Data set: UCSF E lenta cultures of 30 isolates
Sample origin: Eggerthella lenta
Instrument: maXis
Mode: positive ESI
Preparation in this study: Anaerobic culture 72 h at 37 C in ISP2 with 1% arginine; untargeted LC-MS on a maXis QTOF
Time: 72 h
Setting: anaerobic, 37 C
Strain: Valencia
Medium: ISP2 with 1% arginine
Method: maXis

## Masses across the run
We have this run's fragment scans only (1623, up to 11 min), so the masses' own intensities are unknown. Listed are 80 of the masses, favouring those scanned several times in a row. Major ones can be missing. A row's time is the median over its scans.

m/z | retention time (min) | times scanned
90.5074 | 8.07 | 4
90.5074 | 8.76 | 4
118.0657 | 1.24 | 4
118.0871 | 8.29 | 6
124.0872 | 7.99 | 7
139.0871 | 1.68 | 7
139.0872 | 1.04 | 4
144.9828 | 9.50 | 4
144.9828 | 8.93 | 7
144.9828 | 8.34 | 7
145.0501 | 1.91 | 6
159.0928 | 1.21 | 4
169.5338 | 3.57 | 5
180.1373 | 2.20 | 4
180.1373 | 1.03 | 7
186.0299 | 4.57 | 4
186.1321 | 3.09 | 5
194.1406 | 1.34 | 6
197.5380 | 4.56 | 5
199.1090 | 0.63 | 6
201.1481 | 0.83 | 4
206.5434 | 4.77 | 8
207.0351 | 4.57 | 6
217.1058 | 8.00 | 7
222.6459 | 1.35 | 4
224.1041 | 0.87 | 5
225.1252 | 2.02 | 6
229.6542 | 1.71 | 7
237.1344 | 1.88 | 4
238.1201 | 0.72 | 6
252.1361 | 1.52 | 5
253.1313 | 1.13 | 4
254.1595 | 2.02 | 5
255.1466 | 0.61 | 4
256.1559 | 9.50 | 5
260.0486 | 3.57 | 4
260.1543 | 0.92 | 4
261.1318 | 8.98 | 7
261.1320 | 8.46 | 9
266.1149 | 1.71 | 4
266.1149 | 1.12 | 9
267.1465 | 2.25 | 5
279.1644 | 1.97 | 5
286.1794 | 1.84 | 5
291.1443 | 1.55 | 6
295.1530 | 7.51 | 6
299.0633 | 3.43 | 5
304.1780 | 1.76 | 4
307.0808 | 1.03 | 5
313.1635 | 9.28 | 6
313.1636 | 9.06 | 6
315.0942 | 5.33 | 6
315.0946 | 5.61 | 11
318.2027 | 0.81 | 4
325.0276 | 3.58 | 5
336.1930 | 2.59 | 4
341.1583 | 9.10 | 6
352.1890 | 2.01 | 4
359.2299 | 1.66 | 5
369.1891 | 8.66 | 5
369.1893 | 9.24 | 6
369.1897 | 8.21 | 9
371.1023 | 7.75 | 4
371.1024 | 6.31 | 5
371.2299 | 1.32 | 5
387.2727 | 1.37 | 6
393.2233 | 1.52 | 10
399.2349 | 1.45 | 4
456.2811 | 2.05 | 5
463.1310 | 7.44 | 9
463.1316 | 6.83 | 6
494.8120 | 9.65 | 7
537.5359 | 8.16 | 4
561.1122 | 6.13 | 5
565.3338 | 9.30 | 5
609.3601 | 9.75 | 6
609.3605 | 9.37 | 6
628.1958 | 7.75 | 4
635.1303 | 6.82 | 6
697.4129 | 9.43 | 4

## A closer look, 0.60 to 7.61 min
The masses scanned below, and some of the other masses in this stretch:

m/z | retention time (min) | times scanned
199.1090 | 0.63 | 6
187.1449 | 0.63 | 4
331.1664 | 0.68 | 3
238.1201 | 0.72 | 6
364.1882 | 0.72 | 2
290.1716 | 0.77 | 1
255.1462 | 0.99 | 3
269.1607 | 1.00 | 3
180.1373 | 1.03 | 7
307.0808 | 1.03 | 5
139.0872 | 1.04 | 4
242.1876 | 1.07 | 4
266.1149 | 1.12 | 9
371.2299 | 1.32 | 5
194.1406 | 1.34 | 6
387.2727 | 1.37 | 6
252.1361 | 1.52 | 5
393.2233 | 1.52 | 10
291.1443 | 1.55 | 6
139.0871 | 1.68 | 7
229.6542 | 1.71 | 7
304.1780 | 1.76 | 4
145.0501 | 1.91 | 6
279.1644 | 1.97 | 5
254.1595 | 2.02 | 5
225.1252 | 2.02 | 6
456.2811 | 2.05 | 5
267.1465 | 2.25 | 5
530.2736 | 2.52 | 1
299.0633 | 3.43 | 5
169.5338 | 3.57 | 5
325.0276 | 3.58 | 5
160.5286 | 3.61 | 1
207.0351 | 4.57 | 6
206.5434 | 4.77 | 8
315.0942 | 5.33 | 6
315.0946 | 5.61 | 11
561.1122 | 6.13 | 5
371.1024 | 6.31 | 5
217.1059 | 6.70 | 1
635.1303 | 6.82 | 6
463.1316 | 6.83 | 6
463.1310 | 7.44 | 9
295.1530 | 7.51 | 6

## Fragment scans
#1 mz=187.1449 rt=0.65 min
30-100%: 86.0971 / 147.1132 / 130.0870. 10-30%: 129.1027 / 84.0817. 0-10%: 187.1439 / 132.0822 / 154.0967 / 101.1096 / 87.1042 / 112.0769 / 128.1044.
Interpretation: Assigned product ions: 147.1132 C6H15N2O2+, 130.0870 C6H12NO2+, 129.1027 C6H13N2O+, 86.0971 C5H12N+, 84.0817 C5H10N+. Ion formula C9H19N2O2+; adduct and structure open. Confidence 0.97.

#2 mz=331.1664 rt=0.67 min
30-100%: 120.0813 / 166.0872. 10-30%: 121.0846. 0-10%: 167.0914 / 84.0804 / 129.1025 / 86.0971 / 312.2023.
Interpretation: Assigned ions: 166.0872 C9H12NO2+, 120.0813 C8H10N+, 84.0804 C5H10N+. Ion formula C18H23N2O4+; adduct and structure open. Confidence 1.00.

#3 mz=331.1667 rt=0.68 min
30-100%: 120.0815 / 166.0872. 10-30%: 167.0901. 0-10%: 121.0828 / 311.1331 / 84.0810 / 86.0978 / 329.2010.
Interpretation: Peaks explained: 166.0872 C9H12NO2+, 120.0815 C8H10N+. Ion formula C18H23N2O4+; adduct and structure open. Confidence 1.00. Likely class: Carboxylic acids and derivatives.

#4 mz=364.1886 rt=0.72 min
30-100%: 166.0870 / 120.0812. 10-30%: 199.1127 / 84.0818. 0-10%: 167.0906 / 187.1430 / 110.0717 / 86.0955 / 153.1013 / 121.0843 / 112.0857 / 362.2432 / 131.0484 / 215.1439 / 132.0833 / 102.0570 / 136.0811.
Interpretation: Fragments: 166.0870 C9H12NO2+, 120.0812 C8H10N+. Likely formula C18H25N3O5 ([M+H]+, ion C18H26N3O5+). Confidence 0.94.

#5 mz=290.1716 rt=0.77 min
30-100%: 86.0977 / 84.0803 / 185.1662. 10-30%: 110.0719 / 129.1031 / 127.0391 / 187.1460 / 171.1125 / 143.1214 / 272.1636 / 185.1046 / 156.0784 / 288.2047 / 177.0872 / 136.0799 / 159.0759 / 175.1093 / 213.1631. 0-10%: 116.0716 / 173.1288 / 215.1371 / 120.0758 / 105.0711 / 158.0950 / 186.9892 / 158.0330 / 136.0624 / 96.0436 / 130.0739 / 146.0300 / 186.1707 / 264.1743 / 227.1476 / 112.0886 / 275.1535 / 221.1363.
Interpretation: Fragments with one fitting formula: 159.0759 C6H11N2O3+, 129.1031 C6H13N2O+, 116.0716 C5H10NO2+, 105.0711 C8H9+, 84.0803 C5H10N+. No formula scored well. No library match.

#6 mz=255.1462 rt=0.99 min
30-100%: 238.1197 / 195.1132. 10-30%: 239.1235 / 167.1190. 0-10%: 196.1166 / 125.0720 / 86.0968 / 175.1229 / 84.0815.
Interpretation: Assigned ions: 238.1197 C11H16N3O3+, 195.1132 C10H15N2O2+. Best ion formula, uncertain: C11H19N4O3+. Confidence 0.58.

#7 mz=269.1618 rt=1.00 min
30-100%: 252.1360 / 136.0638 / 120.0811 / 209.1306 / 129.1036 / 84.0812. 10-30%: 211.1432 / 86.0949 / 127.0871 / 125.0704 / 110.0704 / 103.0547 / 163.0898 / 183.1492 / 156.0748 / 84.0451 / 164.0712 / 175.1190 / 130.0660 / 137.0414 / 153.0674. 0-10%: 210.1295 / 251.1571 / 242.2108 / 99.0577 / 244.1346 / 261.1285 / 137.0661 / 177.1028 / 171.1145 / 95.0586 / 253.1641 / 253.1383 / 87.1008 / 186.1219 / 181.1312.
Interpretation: Assigned ions: 252.1360 C12H18N3O3+, 120.0811 C8H10N+. Best ion formula, uncertain: C12H21N4O3+. Confidence 0.50.

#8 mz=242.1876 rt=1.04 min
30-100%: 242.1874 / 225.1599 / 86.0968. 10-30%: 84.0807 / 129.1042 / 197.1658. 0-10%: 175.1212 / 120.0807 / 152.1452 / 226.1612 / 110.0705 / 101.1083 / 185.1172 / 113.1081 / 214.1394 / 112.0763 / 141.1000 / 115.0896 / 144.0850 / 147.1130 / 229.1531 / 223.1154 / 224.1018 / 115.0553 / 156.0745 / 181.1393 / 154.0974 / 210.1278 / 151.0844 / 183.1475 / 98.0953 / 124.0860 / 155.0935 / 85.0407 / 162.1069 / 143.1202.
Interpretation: Fragments: 225.1599 C12H21N2O2+, 86.0968 C5H12N+, 84.0807 C5H10N+. Likely formula C12H23N3O2 ([M+H]+, ion C12H24N3O2+). Confidence 0.84.
Ranked candidates for C12H23N3O2 [M+H]+: 3-(4-aminobutyl)-6-(2-methylpropyl)piperazine-2,5-dione, CC(C)CC1NC(=O)C(CCCCN)NC1=O: 0.11; 3-(4-aminobutyl)-6-[(2S)-butan-2-yl]piperazine-2,5-dione, CCC(C)C1NC(=O)C(CCCCN)NC1=O (in silico): 0.03; none of these: 0.86

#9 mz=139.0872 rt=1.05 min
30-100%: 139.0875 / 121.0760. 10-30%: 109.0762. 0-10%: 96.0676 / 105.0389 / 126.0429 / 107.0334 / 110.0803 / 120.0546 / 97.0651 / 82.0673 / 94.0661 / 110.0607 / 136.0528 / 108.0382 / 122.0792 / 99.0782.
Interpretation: Assigned product ions: 121.0760 C7H9N2+, 109.0762 C6H9N2+. Ion formula C7H11N2O+; adduct and structure open. Confidence 0.97.

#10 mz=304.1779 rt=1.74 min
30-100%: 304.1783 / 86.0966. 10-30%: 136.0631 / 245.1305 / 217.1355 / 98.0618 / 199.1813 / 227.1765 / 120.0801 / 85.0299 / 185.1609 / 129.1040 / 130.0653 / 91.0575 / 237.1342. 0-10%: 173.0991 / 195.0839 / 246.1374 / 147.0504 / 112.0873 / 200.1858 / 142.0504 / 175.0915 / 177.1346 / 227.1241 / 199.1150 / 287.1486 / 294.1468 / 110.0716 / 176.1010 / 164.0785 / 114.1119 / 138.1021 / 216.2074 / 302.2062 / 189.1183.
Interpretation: Ion formula C15H22N5O2+; adduct and structure open. A better scan would help confirm this.

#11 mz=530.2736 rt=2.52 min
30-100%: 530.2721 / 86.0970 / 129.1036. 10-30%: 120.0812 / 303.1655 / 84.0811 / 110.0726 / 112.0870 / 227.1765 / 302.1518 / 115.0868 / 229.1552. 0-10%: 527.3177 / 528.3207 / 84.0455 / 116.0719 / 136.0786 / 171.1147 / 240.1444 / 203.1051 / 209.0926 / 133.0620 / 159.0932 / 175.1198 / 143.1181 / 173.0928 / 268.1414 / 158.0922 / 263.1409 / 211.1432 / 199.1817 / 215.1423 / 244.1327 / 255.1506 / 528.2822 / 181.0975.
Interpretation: Fragments with one fitting formula: 120.0812 C8H10N+, 115.0868 C5H11N2O+, 86.0970 C5H12N+, 84.0811 C5H10N+, 84.0455 C4H6NO+. No formula scored well. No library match.

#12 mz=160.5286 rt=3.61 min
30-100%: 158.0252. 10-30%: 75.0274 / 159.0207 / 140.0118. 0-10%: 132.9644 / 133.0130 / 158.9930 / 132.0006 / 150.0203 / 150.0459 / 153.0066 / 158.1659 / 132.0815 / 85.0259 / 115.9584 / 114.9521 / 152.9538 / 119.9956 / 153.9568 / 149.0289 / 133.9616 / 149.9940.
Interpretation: No formula scored well. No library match.

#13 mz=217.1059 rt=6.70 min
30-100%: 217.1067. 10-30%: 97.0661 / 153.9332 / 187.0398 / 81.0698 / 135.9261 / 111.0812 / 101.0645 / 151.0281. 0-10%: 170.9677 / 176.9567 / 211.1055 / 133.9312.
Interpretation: Best ion formula, uncertain: C10H17O5+. This spectrum alone may not be enough to confirm it.

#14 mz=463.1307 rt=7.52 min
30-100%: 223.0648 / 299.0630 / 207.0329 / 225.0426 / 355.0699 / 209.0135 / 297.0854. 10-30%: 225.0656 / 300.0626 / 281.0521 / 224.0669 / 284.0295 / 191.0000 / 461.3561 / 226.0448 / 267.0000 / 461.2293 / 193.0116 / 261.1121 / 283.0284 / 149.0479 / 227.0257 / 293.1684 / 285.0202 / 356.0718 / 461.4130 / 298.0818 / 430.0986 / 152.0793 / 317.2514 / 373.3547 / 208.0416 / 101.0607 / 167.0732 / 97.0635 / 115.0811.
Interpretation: Fragments with one fitting formula: 101.0607 C5H9O2+. No formula scored well. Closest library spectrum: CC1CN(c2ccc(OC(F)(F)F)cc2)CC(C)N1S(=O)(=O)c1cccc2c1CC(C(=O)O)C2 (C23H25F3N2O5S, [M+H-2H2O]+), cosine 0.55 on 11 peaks; too weak to name it.

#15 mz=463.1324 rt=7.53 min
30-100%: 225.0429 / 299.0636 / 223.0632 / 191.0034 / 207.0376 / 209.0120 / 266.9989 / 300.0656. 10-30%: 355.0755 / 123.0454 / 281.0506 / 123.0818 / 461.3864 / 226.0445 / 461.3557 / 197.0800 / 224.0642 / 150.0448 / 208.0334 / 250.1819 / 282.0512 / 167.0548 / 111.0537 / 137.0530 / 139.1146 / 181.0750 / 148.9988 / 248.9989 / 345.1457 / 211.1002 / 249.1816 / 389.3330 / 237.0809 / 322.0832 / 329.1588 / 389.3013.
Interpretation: No formula scored well. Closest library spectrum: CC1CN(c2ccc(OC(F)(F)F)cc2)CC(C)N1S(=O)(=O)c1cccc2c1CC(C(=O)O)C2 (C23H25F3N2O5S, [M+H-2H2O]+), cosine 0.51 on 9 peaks; too weak to name it.

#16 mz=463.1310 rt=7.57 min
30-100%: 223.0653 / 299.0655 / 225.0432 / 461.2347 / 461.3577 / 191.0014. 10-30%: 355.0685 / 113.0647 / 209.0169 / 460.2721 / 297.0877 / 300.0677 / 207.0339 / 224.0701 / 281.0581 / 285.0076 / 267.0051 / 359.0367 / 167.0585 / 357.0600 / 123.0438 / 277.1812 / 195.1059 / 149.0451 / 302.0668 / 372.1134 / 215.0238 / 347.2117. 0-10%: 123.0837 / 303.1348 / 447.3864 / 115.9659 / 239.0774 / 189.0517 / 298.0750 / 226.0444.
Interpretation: Likely siloxane background ion. Confidence 0.85.

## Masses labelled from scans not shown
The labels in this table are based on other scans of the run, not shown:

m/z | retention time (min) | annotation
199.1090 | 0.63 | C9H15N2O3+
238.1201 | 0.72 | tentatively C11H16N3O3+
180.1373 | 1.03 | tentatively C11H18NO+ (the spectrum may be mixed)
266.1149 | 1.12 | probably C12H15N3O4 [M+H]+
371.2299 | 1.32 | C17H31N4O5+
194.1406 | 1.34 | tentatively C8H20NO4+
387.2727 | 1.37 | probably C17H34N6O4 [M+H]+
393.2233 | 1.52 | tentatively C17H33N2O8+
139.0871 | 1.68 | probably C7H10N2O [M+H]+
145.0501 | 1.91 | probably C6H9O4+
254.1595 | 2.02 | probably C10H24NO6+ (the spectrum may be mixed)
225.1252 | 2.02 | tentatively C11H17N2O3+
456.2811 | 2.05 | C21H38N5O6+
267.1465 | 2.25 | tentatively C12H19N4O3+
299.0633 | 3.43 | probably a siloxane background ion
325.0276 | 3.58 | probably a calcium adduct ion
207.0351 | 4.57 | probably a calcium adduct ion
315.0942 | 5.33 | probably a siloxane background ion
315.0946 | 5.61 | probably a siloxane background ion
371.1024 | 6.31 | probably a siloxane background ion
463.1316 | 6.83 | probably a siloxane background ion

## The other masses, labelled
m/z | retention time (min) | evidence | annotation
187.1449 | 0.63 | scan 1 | C9H19N2O2+
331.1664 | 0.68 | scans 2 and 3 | C18H23N2O4+
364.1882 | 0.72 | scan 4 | probably C18H25N3O5 [M+H]+
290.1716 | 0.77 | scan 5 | no label
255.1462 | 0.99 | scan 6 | tentatively C11H19N4O3+
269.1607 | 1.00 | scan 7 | tentatively C12H21N4O3+
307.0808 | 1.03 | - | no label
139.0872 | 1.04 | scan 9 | C7H11N2O+
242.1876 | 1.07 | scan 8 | probably C12H23N3O2 [M+H]+
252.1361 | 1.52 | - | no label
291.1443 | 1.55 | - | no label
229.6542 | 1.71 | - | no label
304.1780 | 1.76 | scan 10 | probably C15H22N5O2+
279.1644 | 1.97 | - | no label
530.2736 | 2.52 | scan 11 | no label
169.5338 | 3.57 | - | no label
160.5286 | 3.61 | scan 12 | no label
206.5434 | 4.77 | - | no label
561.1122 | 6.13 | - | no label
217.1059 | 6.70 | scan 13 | tentatively C10H17O5+
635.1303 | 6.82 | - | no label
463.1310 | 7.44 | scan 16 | probably a siloxane background ion
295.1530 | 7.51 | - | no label